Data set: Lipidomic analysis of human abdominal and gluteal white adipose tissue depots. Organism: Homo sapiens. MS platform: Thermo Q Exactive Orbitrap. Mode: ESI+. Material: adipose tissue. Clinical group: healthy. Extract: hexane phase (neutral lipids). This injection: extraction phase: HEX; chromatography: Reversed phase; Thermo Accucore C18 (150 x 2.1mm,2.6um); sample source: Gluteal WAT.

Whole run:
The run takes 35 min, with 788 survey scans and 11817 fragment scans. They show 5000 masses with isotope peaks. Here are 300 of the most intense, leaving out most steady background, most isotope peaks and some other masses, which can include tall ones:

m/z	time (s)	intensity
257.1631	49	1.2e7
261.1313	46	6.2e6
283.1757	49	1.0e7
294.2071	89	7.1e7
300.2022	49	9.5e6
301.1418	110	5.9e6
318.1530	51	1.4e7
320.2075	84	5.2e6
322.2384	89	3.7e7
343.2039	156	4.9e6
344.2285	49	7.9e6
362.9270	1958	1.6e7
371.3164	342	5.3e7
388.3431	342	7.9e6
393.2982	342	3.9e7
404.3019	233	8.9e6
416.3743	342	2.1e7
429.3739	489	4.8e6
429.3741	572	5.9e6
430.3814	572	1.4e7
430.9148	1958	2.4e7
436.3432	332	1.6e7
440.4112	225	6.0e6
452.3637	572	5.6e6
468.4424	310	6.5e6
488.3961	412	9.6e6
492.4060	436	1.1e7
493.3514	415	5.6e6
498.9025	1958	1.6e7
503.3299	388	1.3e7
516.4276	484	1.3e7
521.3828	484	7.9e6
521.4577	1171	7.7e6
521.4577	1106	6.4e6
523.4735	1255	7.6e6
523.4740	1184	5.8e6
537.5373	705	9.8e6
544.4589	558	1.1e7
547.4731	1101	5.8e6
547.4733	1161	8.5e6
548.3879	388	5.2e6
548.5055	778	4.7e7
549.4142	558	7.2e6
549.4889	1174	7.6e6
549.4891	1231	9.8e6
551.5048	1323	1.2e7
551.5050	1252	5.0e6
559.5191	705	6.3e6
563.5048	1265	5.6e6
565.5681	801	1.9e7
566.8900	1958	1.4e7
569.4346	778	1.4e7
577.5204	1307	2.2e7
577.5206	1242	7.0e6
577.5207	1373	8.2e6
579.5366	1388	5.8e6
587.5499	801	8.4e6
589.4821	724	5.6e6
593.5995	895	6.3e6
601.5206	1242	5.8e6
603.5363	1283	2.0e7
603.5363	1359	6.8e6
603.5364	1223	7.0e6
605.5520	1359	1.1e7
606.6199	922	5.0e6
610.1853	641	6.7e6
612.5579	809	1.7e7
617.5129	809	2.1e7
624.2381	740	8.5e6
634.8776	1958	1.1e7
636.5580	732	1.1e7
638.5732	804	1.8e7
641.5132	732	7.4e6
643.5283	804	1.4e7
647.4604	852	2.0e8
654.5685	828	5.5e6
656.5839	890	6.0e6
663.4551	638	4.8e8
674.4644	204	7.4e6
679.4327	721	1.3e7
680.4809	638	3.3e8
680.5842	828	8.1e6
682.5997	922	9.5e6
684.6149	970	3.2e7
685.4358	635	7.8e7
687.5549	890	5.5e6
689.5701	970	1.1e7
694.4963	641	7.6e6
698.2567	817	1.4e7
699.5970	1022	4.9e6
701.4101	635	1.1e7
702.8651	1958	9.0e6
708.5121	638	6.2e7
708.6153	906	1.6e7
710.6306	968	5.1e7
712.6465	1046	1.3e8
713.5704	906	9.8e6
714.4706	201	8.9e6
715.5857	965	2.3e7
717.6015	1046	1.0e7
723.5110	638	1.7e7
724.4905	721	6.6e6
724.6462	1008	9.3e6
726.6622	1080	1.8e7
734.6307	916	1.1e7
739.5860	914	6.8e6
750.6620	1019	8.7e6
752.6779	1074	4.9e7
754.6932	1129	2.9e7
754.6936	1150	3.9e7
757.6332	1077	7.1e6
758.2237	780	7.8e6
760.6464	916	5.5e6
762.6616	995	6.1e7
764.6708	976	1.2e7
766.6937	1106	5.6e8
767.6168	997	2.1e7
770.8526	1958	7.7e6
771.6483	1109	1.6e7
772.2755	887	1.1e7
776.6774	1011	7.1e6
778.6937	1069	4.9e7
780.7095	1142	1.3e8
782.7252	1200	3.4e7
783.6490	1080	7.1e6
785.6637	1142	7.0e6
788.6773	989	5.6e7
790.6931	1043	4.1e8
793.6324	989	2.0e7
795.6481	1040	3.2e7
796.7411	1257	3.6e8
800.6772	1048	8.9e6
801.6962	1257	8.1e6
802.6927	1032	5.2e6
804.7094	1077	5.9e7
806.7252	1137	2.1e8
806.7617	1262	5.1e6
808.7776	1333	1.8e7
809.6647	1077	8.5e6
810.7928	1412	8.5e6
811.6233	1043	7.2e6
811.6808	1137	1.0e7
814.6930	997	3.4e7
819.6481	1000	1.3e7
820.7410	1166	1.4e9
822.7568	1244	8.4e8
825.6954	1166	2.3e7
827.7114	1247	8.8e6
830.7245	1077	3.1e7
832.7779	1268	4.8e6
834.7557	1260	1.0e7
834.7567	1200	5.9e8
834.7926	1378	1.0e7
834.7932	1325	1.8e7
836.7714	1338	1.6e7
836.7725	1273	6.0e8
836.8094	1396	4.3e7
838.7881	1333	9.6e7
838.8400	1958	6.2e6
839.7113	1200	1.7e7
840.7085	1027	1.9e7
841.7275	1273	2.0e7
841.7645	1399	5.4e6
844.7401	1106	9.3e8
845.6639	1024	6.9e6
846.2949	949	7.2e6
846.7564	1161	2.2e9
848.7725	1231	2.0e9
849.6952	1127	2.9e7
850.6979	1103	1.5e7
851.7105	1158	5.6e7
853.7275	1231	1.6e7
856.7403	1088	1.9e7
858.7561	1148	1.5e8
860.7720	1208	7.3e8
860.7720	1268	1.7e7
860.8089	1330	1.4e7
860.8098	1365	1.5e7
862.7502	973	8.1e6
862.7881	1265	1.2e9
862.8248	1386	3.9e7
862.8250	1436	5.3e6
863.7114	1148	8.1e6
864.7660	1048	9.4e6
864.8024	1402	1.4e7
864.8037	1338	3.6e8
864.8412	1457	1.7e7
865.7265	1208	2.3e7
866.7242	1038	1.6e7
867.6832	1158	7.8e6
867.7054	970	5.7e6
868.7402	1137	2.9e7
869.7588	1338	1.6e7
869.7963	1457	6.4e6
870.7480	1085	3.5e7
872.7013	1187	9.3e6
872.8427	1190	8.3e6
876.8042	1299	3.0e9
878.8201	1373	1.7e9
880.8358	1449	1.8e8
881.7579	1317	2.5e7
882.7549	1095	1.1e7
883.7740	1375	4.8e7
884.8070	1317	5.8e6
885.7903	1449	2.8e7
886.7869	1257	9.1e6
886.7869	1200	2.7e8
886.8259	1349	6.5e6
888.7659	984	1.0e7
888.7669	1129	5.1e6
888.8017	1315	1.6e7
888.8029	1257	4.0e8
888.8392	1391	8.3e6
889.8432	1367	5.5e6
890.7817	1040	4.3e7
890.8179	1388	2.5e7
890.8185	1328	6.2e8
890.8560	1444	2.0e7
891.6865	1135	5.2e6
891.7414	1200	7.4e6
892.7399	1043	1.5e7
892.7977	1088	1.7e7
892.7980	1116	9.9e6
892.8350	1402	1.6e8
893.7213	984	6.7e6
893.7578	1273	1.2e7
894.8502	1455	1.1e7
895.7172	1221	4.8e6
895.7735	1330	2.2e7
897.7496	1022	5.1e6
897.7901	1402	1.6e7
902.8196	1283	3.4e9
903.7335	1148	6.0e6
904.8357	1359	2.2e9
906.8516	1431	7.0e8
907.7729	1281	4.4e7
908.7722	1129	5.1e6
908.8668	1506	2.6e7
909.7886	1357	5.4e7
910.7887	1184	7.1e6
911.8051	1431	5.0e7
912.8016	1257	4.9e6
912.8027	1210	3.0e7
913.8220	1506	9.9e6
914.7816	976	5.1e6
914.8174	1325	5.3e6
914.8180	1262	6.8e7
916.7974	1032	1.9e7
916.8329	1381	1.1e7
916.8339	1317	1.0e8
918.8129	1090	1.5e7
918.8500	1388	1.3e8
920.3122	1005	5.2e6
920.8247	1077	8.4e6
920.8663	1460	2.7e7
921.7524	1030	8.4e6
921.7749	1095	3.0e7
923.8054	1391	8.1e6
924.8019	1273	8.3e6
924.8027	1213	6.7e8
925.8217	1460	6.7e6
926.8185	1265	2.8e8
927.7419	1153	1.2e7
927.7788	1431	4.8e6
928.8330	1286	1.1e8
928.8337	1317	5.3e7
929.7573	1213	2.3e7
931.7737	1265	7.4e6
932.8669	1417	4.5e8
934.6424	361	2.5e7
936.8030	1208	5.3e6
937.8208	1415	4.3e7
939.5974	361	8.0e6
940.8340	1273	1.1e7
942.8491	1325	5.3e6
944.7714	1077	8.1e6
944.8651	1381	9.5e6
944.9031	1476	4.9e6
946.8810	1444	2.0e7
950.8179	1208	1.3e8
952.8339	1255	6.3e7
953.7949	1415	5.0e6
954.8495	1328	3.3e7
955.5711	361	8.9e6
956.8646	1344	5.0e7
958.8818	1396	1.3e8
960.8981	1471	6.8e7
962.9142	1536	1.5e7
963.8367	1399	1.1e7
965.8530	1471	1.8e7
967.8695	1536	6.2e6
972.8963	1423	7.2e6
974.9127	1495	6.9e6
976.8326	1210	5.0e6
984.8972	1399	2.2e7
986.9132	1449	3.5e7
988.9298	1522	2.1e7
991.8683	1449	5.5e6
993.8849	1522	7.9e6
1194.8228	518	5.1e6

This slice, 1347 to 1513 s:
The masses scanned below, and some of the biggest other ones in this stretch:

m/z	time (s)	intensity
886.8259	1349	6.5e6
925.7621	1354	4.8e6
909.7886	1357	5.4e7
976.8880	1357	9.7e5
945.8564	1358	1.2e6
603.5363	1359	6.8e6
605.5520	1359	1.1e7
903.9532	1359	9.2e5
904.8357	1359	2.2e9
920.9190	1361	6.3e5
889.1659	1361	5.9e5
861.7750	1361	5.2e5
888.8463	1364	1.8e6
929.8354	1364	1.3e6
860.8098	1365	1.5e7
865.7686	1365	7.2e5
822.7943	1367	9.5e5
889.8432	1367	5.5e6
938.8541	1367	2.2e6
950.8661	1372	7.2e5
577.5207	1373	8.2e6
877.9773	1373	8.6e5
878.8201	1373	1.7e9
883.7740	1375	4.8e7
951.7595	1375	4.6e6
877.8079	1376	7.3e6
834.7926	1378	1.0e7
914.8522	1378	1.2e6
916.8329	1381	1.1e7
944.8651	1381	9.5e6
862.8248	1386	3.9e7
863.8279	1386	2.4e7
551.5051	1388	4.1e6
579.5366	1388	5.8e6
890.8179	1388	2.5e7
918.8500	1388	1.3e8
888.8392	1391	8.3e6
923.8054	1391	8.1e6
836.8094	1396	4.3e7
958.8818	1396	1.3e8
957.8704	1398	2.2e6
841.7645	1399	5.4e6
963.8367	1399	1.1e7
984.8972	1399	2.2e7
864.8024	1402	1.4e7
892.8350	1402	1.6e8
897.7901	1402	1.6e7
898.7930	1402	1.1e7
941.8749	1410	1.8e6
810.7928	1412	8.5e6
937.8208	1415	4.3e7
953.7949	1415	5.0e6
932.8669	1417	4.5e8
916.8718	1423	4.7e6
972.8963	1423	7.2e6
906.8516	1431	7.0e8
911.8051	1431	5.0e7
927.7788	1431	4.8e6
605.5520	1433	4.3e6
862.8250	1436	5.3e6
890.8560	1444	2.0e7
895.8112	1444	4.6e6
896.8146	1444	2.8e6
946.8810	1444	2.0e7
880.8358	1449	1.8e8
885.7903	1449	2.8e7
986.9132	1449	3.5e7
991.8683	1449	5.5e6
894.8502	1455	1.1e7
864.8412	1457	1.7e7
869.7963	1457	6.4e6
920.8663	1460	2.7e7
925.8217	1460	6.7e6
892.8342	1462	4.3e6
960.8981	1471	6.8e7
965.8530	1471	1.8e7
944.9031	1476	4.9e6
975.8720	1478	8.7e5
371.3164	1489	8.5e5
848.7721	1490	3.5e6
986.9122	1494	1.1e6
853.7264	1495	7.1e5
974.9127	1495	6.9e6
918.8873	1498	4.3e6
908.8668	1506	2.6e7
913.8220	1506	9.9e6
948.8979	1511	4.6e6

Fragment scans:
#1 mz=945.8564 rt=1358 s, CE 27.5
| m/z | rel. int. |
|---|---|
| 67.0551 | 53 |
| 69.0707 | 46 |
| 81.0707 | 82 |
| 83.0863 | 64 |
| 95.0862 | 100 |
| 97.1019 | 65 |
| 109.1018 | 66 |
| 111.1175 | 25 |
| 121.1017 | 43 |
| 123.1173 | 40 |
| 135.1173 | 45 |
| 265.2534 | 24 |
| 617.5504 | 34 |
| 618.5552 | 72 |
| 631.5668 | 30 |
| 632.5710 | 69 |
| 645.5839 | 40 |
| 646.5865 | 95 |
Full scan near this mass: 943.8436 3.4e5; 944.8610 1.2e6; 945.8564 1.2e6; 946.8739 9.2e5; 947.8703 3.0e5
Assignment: Fragments with one fitting formula: 111.1175 C8H15+, 109.1018 C8H13+, 97.1019 C7H13+, 95.0862 C7H11+, 83.0863 C6H11+, 81.0707 C6H9+, 69.0707 C5H9+, 67.0551 C5H7+.

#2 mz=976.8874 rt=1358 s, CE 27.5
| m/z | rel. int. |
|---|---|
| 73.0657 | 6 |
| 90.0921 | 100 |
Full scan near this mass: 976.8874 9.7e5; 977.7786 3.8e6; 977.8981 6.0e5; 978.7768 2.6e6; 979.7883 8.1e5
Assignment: Fragments with one fitting formula: 90.0921 C4H12NO+, 73.0657 C4H9O+.

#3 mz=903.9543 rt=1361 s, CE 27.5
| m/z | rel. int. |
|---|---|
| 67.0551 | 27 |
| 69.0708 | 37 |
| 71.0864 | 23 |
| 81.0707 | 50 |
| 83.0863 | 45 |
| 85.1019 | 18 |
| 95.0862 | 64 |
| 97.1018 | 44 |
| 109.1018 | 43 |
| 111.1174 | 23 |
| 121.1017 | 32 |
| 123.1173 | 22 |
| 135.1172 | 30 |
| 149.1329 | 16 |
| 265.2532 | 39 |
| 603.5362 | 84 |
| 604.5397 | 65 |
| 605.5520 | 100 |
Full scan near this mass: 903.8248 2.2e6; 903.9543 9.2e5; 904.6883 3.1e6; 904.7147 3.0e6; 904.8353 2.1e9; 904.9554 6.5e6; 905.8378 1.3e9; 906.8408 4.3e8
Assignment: Fragments with one fitting formula: 111.1174 C8H15+, 109.1018 C8H13+, 97.1018 C7H13+, 95.0862 C7H11+, 85.1019 C6H13+, 83.0863 C6H11+, 81.0707 C6H9+, 71.0864 C5H11+, 69.0708 C5H9+, 67.0551 C5H7+. The spectrum may be mixed.

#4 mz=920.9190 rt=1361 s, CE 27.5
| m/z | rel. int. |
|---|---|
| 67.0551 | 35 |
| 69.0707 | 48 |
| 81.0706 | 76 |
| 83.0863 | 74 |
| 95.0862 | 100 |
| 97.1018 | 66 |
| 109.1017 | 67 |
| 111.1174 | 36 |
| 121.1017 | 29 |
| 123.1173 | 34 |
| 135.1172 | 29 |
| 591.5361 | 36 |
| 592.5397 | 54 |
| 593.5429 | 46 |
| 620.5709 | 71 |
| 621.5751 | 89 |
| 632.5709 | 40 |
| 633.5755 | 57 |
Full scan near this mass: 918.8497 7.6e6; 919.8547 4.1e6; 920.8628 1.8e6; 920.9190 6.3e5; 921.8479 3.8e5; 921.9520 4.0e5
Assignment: Fragments with one fitting formula: 111.1174 C8H15+, 109.1017 C8H13+, 97.1018 C7H13+, 95.0862 C7H11+, 83.0863 C6H11+, 81.0706 C6H9+, 69.0707 C5H9+, 67.0551 C5H7+. The spectrum may be mixed.

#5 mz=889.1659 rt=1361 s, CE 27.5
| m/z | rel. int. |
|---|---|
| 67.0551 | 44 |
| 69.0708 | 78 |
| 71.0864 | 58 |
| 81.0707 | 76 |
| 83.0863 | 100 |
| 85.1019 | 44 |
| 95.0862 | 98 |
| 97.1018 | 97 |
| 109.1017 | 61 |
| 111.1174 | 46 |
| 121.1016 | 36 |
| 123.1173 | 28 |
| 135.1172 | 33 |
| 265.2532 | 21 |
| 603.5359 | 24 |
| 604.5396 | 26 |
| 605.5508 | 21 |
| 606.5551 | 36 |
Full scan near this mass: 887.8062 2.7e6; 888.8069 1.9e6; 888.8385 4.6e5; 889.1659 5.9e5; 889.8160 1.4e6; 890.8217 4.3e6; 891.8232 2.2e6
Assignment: Fragments with one fitting formula: 111.1174 C8H15+, 109.1017 C8H13+, 97.1018 C7H13+, 95.0862 C7H11+, 85.1019 C6H13+, 83.0863 C6H11+, 81.0707 C6H9+, 71.0864 C5H11+, 69.0708 C5H9+, 67.0551 C5H7+. The spectrum may be mixed.

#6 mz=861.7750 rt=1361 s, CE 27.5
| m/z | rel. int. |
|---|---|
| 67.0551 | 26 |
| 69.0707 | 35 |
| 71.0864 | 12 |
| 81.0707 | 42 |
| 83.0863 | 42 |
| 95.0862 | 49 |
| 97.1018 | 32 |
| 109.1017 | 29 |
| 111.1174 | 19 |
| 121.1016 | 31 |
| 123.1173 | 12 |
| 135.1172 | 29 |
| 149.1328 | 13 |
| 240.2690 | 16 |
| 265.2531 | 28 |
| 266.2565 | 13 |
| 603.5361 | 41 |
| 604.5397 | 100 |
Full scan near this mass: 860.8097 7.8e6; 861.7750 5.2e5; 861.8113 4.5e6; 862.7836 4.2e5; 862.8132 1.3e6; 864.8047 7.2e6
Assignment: Fragments with one fitting formula: 111.1174 C8H15+, 109.1017 C8H13+, 97.1018 C7H13+, 95.0862 C7H11+, 83.0863 C6H11+, 81.0707 C6H9+, 71.0864 C5H11+, 69.0707 C5H9+, 67.0551 C5H7+. The spectrum may be mixed.

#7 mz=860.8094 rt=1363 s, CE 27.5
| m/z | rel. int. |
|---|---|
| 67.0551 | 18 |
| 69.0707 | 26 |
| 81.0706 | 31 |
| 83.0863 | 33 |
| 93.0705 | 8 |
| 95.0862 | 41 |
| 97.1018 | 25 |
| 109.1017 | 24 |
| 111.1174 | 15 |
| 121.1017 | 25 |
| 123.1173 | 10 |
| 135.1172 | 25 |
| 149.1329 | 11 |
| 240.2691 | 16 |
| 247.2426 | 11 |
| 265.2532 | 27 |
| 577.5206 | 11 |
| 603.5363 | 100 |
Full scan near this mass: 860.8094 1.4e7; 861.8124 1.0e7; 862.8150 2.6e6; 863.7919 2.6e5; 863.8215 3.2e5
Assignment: Ion C55H106NO5+, likely [M+NH4]+ of C55H102O5; structure open. Confidence 0.82.
Fragment ions: 603.5363 = C39H71O4+ | 577.5206 = C37H69O4+ | 265.2532 = C18H33O+ | 247.2426 = C18H31+ | 240.2691 = C16H34N+ | 111.1174 = C8H15+ | 109.1017 = C8H13+ | 97.1018 = C7H13+ | 95.0862 = C7H11+ | 93.0705 = C7H9+ | 83.0863 = C6H11+ | 81.0706 = C6H9+ | 69.0707 = C5H9+ | 67.0551 = C5H7+

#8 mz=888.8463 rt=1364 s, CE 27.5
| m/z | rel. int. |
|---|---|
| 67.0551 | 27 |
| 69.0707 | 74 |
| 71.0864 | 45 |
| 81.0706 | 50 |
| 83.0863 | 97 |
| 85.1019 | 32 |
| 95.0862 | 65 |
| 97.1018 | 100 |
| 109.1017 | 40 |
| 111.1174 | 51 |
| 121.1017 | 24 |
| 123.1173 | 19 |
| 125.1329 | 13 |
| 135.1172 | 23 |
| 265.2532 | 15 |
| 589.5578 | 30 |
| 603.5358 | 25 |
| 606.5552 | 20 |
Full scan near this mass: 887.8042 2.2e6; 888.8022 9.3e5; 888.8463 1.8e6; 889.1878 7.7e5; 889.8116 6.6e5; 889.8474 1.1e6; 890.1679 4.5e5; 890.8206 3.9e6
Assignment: Fragments with one fitting formula: 125.1329 C9H17+, 111.1174 C8H15+, 109.1017 C8H13+, 97.1018 C7H13+, 95.0862 C7H11+, 85.1019 C6H13+, 83.0863 C6H11+, 81.0706 C6H9+, 71.0864 C5H11+, 69.0707 C5H9+, 67.0551 C5H7+.

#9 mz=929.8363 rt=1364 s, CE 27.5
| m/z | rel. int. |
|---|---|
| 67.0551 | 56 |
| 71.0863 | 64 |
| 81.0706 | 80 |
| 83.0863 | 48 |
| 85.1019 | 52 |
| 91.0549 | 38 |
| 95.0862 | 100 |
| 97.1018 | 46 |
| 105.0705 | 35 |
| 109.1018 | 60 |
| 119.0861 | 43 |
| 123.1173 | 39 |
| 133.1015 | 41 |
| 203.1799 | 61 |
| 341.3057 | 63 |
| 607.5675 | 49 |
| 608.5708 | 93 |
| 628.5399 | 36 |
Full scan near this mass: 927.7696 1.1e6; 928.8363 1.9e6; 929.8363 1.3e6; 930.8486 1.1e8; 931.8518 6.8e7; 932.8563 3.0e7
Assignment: Tentative composition C59H110NO6+.

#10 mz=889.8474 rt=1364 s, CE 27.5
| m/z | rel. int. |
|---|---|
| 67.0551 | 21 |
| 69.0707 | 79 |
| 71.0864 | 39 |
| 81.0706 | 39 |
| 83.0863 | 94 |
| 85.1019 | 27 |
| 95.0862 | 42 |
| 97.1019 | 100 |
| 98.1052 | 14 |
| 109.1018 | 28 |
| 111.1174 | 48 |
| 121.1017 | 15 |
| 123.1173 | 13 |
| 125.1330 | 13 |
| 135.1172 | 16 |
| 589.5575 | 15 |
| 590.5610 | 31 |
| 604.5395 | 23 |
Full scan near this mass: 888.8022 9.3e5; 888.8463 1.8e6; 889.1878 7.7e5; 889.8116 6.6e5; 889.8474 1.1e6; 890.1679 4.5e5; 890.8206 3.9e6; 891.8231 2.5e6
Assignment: Tentative composition C57H110NO5+. The spectrum may be mixed.

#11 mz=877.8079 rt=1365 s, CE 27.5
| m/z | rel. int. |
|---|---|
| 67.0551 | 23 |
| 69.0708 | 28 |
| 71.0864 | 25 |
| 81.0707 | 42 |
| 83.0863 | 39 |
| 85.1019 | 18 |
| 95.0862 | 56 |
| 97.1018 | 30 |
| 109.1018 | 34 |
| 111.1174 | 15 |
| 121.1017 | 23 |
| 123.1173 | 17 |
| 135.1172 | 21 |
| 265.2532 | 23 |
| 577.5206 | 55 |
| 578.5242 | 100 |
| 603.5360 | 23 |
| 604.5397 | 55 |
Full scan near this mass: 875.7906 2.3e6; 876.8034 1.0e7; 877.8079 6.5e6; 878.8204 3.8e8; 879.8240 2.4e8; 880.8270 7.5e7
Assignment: The ion is C55H106NO6+. The selected precursor is its M+1 isotope peak. Confidence 0.98.

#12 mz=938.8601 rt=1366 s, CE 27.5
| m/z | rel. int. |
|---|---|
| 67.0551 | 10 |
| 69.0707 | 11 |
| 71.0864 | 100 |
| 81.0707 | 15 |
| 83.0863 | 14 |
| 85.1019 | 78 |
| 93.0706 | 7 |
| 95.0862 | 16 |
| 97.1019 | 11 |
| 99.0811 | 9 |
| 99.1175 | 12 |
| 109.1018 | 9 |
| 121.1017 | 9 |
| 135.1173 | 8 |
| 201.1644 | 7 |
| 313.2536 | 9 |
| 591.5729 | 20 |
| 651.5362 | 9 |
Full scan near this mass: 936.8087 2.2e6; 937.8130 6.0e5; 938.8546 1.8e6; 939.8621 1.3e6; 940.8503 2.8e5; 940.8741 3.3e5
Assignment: Tentative composition C61H112NO5+. Another ion of the same compound would help confirm this. Confidence 0.69.
Fragment ions: 591.5729 = C39H75O3+ | 313.2536 = C22H33O+ | 201.1644 = C15H21+ | 109.1018 = C8H13+ | 99.1175 = C7H15+ | 99.0811 = C6H11O+ | 97.1019 = C7H13+ | 95.0862 = C7H11+ | 93.0706 = C7H9+ | 85.1019 = C6H13+ | 83.0863 = C6H11+ | 81.0707 = C6H9+ | 71.0864 = C5H11+ | 69.0707 = C5H9+ | 67.0551 = C5H7+

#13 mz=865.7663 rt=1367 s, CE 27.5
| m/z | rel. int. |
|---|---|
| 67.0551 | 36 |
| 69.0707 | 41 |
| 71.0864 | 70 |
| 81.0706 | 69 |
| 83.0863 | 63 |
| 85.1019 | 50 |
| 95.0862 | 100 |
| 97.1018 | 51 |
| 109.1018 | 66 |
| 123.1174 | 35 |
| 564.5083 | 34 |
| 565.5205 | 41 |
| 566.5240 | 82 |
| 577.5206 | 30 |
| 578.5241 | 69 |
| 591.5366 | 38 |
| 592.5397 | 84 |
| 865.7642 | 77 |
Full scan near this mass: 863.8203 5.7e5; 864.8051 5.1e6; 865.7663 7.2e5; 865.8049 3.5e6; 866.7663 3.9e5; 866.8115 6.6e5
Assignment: Elutes with scan 7, and the two masses fit one molecule, C55H102O5, as [M+NH4]+ there and [M+Na]+ here. So this ion is probably C55H102NaO5+.
Fragment ions: 865.7642 = precursor | 109.1018 = C8H13+ | 97.1018 = C7H13+ | 95.0862 = C7H11+ | 85.1019 = C6H13+ | 83.0863 = C6H11+ | 81.0706 = C6H9+ | 71.0864 = C5H11+ | 69.0707 = C5H9+ | 67.0551 = C5H7+

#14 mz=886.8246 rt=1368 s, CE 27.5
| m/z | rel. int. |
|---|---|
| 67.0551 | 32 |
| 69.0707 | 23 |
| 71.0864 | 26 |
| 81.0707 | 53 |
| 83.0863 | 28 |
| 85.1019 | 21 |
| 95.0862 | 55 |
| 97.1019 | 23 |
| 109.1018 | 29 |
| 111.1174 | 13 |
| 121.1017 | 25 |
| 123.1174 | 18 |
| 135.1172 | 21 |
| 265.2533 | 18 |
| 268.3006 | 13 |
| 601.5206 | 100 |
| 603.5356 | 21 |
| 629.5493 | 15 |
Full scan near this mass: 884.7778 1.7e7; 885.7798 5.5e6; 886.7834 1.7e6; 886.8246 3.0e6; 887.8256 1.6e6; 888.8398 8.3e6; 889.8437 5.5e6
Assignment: Ion C57H108NO5+, likely [M+NH4]+ of C57H104O5; structure open. Confidence 0.74.
Fragment ions: 601.5206 = C39H69O4+ | 268.3006 = C18H38N+ | 265.2533 = C18H33O+ | 111.1174 = C8H15+ | 109.1018 = C8H13+ | 97.1019 = C7H13+ | 95.0862 = C7H11+ | 85.1019 = C6H13+ | 83.0863 = C6H11+ | 81.0707 = C6H9+ | 71.0864 = C5H11+ | 69.0707 = C5H9+ | 67.0551 = C5H7+

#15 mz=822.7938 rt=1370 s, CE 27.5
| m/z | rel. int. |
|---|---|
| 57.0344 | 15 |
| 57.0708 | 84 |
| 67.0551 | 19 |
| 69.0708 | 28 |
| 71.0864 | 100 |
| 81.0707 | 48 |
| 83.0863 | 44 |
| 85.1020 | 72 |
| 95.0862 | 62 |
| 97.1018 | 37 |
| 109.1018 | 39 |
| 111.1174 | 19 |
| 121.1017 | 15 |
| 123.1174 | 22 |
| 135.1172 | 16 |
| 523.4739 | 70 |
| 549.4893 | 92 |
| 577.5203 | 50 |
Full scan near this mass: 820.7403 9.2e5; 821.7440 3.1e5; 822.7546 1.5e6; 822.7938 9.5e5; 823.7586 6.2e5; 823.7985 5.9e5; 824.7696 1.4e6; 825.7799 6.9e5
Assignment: Tentative composition C52H104NO5+. The spectrum may be mixed.
Fragment ions: 523.4739 = C33H63O4+ | 111.1174 = C8H15+ | 109.1018 = C8H13+ | 97.1018 = C7H13+ | 95.0862 = C7H11+ | 85.1020 = C6H13+ | 83.0863 = C6H11+ | 81.0707 = C6H9+ | 71.0864 = C5H11+ | 69.0708 = C5H9+ | 67.0551 = C5H7+ | 57.0708 = C4H9+ | 57.0344 = C3H5O+

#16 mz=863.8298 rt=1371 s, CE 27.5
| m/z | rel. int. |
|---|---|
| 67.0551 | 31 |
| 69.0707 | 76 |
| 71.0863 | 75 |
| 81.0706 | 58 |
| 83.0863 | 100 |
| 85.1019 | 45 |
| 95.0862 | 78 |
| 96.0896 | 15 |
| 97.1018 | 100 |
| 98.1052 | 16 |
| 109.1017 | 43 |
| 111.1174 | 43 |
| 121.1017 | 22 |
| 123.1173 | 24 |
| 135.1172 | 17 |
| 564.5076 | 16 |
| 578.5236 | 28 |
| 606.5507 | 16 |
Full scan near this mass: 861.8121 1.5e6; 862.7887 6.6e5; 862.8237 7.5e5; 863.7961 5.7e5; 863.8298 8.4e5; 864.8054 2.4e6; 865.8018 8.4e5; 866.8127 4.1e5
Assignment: Tentative composition C55H108NO5+.

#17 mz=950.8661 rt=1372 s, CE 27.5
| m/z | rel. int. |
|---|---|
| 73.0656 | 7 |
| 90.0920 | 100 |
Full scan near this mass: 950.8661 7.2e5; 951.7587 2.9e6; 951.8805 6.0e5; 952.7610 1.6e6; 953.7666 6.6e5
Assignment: Fragments with one fitting formula: 90.0920 C4H12NO+, 73.0656 C4H9O+.

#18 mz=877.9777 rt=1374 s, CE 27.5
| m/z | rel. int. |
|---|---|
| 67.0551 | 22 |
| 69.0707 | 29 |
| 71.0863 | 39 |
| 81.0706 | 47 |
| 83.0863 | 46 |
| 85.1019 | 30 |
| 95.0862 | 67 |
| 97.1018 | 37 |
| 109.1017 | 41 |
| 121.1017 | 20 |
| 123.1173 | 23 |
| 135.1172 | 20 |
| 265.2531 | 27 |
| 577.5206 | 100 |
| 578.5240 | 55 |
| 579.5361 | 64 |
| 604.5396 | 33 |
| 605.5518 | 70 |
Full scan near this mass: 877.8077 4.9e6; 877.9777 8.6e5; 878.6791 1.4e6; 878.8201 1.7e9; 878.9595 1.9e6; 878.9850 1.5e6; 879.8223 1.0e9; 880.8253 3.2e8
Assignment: Fragments with one fitting formula: 109.1017 C8H13+, 97.1018 C7H13+, 95.0862 C7H11+, 85.1019 C6H13+, 83.0863 C6H11+, 81.0706 C6H9+, 71.0863 C5H11+, 69.0707 C5H9+, 67.0551 C5H7+. The spectrum may be mixed.

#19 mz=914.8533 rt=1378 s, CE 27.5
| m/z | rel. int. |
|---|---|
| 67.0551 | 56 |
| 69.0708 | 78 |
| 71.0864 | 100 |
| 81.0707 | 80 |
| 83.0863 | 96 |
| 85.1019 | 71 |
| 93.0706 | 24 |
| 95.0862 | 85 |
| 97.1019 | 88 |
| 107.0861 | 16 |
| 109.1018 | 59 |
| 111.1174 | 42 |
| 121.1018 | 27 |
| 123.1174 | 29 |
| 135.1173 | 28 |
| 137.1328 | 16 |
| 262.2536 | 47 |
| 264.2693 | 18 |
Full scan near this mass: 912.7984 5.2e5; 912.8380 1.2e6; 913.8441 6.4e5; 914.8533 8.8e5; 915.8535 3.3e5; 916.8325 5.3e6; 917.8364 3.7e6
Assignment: Fragments with one fitting formula: 137.1328 C10H17+, 111.1174 C8H15+, 109.1018 C8H13+, 107.0861 C8H11+, 97.1019 C7H13+, 95.0862 C7H11+, 93.0706 C7H9+, 85.1019 C6H13+, 83.0863 C6H11+, 81.0707 C6H9+, 71.0864 C5H11+, 69.0708 C5H9+, 67.0551 C5H7+.

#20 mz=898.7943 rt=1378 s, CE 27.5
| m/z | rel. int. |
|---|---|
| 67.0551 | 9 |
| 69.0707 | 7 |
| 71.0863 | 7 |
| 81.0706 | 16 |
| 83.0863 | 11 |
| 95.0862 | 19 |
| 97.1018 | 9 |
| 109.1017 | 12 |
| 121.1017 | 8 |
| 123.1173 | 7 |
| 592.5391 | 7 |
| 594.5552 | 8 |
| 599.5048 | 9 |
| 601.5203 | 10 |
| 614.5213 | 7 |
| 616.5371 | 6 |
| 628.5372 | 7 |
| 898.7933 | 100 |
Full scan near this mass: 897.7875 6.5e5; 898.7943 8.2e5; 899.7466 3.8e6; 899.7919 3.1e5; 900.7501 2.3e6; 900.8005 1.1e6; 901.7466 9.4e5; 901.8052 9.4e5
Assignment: Tentative composition C56H106NaO6+.

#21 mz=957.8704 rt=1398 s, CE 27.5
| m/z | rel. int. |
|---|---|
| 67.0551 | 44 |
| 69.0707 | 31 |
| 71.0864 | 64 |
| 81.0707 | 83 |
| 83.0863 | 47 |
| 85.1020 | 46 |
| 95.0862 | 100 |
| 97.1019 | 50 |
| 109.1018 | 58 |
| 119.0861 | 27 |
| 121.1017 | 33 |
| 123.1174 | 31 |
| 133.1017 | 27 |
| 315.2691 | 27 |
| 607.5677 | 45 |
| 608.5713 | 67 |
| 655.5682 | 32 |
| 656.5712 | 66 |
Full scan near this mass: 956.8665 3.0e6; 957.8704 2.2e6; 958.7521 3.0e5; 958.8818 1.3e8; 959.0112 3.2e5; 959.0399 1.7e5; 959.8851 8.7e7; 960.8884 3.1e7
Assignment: Tentative composition C61H114NO6+.

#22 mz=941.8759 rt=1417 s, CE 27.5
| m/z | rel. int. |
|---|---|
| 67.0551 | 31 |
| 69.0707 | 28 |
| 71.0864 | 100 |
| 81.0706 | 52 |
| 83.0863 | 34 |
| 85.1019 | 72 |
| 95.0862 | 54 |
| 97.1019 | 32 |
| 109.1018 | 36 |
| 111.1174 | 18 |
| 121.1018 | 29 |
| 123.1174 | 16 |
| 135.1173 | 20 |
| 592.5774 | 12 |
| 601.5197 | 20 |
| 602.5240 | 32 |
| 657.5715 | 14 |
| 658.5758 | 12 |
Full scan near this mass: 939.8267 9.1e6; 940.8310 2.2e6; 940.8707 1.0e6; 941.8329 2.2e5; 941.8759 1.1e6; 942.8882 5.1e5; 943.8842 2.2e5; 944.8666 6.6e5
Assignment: Fragments with one fitting formula: 111.1174 C8H15+, 109.1018 C8H13+, 97.1019 C7H13+, 95.0862 C7H11+, 85.1019 C6H13+, 83.0863 C6H11+, 81.0706 C6H9+, 71.0864 C5H11+, 69.0707 C5H9+, 67.0551 C5H7+.

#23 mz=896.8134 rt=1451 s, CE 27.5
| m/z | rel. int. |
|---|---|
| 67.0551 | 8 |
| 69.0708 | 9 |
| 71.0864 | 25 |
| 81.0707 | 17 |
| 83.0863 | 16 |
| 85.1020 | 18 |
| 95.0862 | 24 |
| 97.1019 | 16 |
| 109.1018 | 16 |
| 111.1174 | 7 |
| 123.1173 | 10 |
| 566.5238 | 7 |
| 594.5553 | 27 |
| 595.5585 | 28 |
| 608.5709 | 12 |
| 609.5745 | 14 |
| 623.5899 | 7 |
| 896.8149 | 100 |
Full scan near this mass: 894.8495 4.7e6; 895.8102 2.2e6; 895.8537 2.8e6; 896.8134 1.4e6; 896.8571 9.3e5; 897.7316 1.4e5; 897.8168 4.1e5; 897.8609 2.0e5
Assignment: Fragments with one fitting formula: 111.1174 C8H15+, 109.1018 C8H13+, 97.1019 C7H13+, 95.0862 C7H11+, 85.1020 C6H13+, 83.0863 C6H11+, 81.0707 C6H9+, 71.0864 C5H11+, 69.0708 C5H9+, 67.0551 C5H7+.

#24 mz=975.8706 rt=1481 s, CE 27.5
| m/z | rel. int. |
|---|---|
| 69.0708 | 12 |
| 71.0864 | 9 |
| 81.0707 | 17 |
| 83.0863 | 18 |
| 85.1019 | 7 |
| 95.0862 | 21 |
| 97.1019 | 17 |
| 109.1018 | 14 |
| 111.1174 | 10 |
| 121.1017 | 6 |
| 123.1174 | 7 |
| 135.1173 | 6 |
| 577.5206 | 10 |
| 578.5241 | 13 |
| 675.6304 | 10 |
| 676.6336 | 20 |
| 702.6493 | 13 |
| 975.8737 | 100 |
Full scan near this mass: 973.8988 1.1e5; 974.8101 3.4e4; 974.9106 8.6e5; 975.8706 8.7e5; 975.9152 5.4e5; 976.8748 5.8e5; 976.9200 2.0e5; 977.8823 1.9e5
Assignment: Fragments with one fitting formula: 111.1174 C8H15+, 109.1018 C8H13+, 97.1019 C7H13+, 95.0862 C7H11+, 85.1019 C6H13+, 83.0863 C6H11+, 81.0707 C6H9+, 71.0864 C5H11+, 69.0708 C5H9+.

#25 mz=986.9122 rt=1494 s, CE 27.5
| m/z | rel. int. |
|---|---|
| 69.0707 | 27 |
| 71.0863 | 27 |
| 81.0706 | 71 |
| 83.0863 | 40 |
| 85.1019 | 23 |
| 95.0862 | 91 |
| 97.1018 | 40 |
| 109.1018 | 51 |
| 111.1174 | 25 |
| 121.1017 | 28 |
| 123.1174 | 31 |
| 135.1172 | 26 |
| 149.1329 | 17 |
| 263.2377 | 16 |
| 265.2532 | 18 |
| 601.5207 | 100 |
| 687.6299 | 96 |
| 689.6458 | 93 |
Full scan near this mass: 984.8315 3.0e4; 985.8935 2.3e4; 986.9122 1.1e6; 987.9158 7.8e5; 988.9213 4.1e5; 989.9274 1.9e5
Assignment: triacylglycerol; TG 60:3; C63H116O6; [M+NH4]+.
Fragment ions: 689.6458 = C45H85O4+ | 687.6299 = C45H83O4+ | 601.5207 = C39H69O4+ | 265.2532 = C18H33O+ | 263.2377 = C18H31O+ | 111.1174 = C8H15+ | 109.1018 = C8H13+ | 97.1018 = C7H13+ | 95.0862 = C7H11+ | 85.1019 = C6H13+ | 83.0863 = C6H11+ | 81.0706 = C6H9+ | 71.0863 = C5H11+ | 69.0707 = C5H9+

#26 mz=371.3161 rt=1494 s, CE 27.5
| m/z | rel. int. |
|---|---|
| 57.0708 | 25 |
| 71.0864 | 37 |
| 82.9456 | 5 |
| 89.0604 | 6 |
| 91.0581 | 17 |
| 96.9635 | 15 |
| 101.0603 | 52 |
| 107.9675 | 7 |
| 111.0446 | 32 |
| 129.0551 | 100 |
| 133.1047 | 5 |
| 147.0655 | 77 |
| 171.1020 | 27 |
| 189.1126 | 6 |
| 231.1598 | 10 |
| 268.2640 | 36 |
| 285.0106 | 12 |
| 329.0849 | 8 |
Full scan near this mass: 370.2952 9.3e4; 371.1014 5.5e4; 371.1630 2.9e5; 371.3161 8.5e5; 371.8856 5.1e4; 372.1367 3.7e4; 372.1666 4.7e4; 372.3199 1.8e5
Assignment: Tentative: Di(2-ethylhexyl) adipate (C22H42O4, [M+H]+), CCCCC(CC)COC(=O)CCCCC(=O)OCC(CC)CCCC, or a close isomer.
Fragment ions: 147.0655 = C6H11O4+ | 129.0551 = C6H9O3+ | 111.0446 = C6H7O2+ | 101.0603 = C5H9O2+ | 71.0864 = C5H11+ | 57.0708 = C4H9+

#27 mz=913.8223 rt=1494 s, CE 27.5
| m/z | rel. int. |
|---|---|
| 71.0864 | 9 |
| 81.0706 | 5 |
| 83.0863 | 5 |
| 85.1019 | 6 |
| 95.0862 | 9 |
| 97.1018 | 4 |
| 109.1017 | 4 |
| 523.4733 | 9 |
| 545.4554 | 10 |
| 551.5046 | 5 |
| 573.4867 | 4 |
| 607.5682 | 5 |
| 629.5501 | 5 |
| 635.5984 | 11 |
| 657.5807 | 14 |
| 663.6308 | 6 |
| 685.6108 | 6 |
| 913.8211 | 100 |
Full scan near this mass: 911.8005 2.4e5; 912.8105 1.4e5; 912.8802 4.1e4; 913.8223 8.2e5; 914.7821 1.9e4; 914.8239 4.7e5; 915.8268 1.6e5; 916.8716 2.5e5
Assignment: Tentative composition C57H110NaO6+.
Fragment ions: 913.8211 = precursor | 657.5807 = C41H78NaO4+ | 629.5501 = C39H74NaO4+ | 573.4867 = C35H66NaO4+ | 545.4554 = C33H62NaO4+ | 109.1017 = C8H13+ | 97.1018 = C7H13+ | 95.0862 = C7H11+ | 85.1019 = C6H13+ | 83.0863 = C6H11+ | 81.0706 = C6H9+ | 71.0864 = C5H11+

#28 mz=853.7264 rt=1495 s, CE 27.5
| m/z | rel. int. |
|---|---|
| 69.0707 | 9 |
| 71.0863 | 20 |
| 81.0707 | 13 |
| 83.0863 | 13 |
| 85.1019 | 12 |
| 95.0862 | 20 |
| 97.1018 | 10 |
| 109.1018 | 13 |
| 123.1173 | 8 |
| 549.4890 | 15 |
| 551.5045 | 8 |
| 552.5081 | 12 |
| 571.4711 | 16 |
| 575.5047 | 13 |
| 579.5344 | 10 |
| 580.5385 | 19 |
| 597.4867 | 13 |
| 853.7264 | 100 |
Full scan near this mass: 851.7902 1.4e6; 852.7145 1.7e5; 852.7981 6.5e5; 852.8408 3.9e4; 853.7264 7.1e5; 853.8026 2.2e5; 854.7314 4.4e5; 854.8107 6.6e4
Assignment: Ion C53H98NaO6+, likely [M+Na]+ of C53H98O6; structure open. Confidence 0.72. Class: Glycerolipids.
Fragment ions: 853.7264 = precursor | 597.4867 = C37H66NaO4+ | 579.5344 = C35H72NaO4+ | 571.4711 = C35H64NaO4+ | 109.1018 = C8H13+ | 97.1018 = C7H13+ | 95.0862 = C7H11+ | 85.1019 = C6H13+ | 83.0863 = C6H11+ | 81.0707 = C6H9+ | 71.0863 = C5H11+ | 69.0707 = C5H9+

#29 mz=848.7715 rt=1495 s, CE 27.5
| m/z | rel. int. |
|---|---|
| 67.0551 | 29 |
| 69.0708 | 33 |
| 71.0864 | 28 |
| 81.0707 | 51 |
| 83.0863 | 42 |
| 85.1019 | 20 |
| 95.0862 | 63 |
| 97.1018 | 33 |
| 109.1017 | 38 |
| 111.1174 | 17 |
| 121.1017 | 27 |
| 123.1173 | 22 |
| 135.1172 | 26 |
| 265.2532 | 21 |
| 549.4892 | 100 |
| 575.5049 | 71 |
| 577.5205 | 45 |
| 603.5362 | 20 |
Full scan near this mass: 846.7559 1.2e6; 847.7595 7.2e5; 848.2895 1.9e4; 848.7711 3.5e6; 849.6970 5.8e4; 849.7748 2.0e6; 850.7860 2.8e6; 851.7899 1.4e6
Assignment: triacylglycerol; TG 50:2; C53H98O6; [M+NH4]+.
Fragment ions: 603.5362 = C39H71O4+ | 577.5205 = C37H69O4+ | 575.5049 = C37H67O4+ | 549.4892 = C35H65O4+ | 265.2532 = C18H33O+ | 111.1174 = C8H15+ | 109.1017 = C8H13+ | 97.1018 = C7H13+ | 95.0862 = C7H11+ | 85.1019 = C6H13+ | 83.0863 = C6H11+ | 81.0707 = C6H9+ | 71.0864 = C5H11+ | 69.0708 = C5H9+ | 67.0551 = C5H7+

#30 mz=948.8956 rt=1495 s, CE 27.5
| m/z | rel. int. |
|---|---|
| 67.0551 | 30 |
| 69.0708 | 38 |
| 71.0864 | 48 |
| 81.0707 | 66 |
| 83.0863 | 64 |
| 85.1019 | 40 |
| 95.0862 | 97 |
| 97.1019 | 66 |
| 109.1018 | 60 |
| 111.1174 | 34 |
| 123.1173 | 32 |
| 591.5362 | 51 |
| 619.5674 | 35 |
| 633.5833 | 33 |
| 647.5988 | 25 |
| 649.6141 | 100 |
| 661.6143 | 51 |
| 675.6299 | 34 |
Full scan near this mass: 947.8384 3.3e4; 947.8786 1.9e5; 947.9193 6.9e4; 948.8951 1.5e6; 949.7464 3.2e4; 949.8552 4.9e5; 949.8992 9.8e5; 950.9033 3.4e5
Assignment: [M+NH4]+ of TG 57:1, C60H114O6 (rule-based lipid annotation). Sum composition; the individual chains are not resolved.
Fragment ions: 675.6299 = C44H83O4+ | 661.6143 = C43H81O4+ | 649.6141 = C42H81O4+ | 647.5988 = C42H79O4+ | 633.5833 = C41H77O4+ | 619.5674 = C40H75O4+ | 591.5362 = C38H71O4+ | 111.1174 = C8H15+ | 109.1018 = C8H13+ | 97.1019 = C7H13+ | 95.0862 = C7H11+ | 85.1019 = C6H13+ | 83.0863 = C6H11+ | 81.0707 = C6H9+ | 71.0864 = C5H11+ | 69.0708 = C5H9+ | 67.0551 = C5H7+

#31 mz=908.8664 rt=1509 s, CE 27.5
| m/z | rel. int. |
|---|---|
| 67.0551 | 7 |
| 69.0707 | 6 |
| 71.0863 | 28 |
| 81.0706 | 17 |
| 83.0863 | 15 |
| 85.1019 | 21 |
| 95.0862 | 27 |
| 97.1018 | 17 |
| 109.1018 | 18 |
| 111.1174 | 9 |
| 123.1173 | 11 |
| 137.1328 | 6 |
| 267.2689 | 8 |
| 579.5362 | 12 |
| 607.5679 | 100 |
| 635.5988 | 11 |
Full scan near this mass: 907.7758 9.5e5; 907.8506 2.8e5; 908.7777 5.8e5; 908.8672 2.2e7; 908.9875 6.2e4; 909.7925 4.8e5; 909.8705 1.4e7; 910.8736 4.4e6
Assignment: [M+NH4]+ of TG 54:0, C57H110O6 (rule-based lipid annotation).
Fragment ions: 635.5988 = C41H79O4+ | 607.5679 = C39H75O4+ | 579.5362 = C37H71O4+ | 267.2689 = C18H35O+ | 137.1328 = C10H17+ | 111.1174 = C8H15+ | 109.1018 = C8H13+ | 97.1018 = C7H13+ | 95.0862 = C7H11+ | 85.1019 = C6H13+ | 83.0863 = C6H11+ | 81.0706 = C6H9+ | 71.0863 = C5H11+ | 69.0707 = C5H9+ | 67.0551 = C5H7+

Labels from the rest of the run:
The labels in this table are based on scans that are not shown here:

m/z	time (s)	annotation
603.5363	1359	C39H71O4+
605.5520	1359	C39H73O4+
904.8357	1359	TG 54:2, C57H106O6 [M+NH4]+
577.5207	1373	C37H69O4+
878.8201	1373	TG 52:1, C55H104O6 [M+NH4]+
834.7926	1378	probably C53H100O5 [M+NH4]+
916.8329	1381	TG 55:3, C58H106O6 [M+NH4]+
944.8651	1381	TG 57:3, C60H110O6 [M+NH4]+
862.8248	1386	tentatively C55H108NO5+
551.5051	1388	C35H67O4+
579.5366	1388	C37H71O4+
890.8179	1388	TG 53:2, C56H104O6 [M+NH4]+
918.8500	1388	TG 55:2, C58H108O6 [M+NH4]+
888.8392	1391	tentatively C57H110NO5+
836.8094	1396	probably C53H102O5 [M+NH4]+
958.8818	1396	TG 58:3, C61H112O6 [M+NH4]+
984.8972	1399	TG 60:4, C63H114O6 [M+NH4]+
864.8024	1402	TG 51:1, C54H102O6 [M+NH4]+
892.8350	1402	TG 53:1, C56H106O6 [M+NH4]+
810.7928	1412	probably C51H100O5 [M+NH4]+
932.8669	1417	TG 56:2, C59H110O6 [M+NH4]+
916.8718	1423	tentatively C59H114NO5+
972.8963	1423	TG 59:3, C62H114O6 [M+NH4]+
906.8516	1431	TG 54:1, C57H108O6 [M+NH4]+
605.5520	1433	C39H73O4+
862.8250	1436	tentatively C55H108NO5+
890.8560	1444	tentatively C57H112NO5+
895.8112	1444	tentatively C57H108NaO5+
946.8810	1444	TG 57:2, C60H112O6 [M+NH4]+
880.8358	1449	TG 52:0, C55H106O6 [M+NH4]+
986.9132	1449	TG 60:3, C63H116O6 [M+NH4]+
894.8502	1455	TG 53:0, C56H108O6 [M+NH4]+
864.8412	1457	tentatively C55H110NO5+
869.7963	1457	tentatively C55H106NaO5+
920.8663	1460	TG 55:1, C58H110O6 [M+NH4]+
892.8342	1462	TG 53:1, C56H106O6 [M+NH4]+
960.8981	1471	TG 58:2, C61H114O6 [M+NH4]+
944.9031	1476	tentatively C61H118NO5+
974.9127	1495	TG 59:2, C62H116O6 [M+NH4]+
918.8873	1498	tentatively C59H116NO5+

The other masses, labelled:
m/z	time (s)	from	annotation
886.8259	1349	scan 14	probably C57H104O5 [M+NH4]+
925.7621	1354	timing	probably [M+K]+ of the molecule that gives 904.8357 (TG 54:2)
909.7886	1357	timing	probably [M+Na]+ of the molecule that gives 904.8357 (TG 54:2)
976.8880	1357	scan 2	unknown
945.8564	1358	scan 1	unknown
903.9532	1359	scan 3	unknown
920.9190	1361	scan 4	unknown
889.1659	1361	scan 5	unknown
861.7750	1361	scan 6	unknown
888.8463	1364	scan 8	unknown
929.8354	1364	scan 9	perhaps an isotope peak of C59H110NO6+
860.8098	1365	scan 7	probably C55H102O5 [M+NH4]+
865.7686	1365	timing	probably [M+Na]+ of the molecule that gives 860.8098 (C55H102O5)
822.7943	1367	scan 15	tentatively C52H104NO5+ (the spectrum may be mixed)
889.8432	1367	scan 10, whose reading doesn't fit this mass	unknown
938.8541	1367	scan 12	tentatively C61H112NO5+
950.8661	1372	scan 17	unknown
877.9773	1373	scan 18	unknown
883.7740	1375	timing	probably [M+Na]+ of the molecule that gives 878.8201 (TG 52:1)
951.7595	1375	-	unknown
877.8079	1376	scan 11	perhaps an isotope peak of C55H106NO6+
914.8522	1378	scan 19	unknown
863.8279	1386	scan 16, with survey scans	probably an isotope peak of 862.8248
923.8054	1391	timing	probably [M+Na]+ of the molecule that gives 918.8500 (TG 55:2)
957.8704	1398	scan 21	perhaps an isotope peak of C61H114NO6+
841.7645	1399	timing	probably [M+Na]+ of the molecule that gives 836.8094 (C53H102O5)
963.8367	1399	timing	probably [M+Na]+ of the molecule that gives 958.8818 (TG 58:3)
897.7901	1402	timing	probably [M+Na]+ of the molecule that gives 892.8350 (TG 53:1)
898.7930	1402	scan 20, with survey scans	probably an isotope peak of 897.7901
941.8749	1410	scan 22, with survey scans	probably an isotope peak of 940.8706
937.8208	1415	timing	probably [M+Na]+ of the molecule that gives 932.8669 (TG 56:2)
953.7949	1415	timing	probably [M+K]+ of the molecule that gives 932.8669 (TG 56:2)
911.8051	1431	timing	probably [M+Na]+ of the molecule that gives 906.8516 (TG 54:1)
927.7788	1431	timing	probably [M+K]+ of the molecule that gives 906.8516 (TG 54:1)
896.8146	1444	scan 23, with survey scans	probably an isotope peak of 895.8112
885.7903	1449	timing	probably [M+Na]+ of the molecule that gives 880.8358 (TG 52:0)
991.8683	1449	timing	probably [M+Na]+ of the molecule that gives 986.9132 (TG 60:3)
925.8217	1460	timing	probably [M+Na]+ of the molecule that gives 920.8663 (TG 55:1)
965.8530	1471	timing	probably [M+Na]+ of the molecule that gives 960.8981 (TG 58:2)
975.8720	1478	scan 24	unknown
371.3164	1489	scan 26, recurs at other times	tentatively Di(2-ethylhexyl) adipate or an isomer, C22H42O4 [M+H]+, usually a lab contaminant (perhaps background, or a peak's tail)
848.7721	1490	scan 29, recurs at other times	TG 50:2, C53H98O6 [M+NH4]+ (perhaps background, or a peak's tail)
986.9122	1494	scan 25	TG 60:3, C63H116O6 [M+NH4]+
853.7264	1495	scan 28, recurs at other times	probably C53H98O6 [M+Na]+ (perhaps background, or a peak's tail)
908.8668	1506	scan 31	TG 54:0, C57H110O6 [M+NH4]+
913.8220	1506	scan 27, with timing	probably [M+Na]+ of the molecule that gives 908.8668 (TG 54:0)
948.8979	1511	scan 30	TG 57:1, C60H114O6 [M+NH4]+

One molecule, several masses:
- At 1359 s, 3 masses probably come from one molecule, TG 54:2 (C57H106O6): 904.8357 [M+NH4]+, 909.7886 [M+Na]+ and 925.7621 [M+K]+.
- At 1365 s, 2 masses probably come from one molecule, C55H102O5: 860.8098 [M+NH4]+ and 865.7686 [M+Na]+.
- At 1373 s, 2 masses probably come from one molecule, TG 52:1 (C55H104O6): 878.8201 [M+NH4]+ and 883.7740 [M+Na]+.
- At 1388 s, 2 masses probably come from one molecule, TG 55:2 (C58H108O6): 918.8500 [M+NH4]+ and 923.8054 [M+Na]+.
- At 1396 s, 2 masses probably come from one molecule, TG 58:3 (C61H112O6): 958.8818 [M+NH4]+ and 963.8367 [M+Na]+.
- At 1396 s, 2 masses probably come from one molecule, C53H102O5: 836.8094 [M+NH4]+ and 841.7645 [M+Na]+.
- At 1402 s, 2 masses probably come from one molecule, TG 53:1 (C56H106O6): 892.8350 [M+NH4]+ and 897.7901 [M+Na]+.
- At 1417 s, 3 masses probably come from one molecule, TG 56:2 (C59H110O6): 932.8669 [M+NH4]+, 937.8208 [M+Na]+ and 953.7949 [M+K]+.
- At 1431 s, 3 masses probably come from one molecule, TG 54:1 (C57H108O6): 906.8516 [M+NH4]+, 911.8051 [M+Na]+ and 927.7788 [M+K]+.
- At 1449 s, 2 masses probably come from one molecule, TG 52:0 (C55H106O6): 880.8358 [M+NH4]+ and 885.7903 [M+Na]+.
- At 1449 s, 2 masses probably come from one molecule, TG 60:3 (C63H116O6): 986.9132 [M+NH4]+ and 991.8683 [M+Na]+.
- At 1460 s, 2 masses probably come from one molecule, TG 55:1 (C58H110O6): 920.8663 [M+NH4]+ and 925.8217 [M+Na]+.
- At 1471 s, 2 masses probably come from one molecule, TG 58:2 (C61H114O6): 960.8981 [M+NH4]+ and 965.8530 [M+Na]+.
- At 1506 s, 2 masses probably come from one molecule, TG 54:0 (C57H110O6): 908.8668 [M+NH4]+ and 913.8220 [M+Na]+.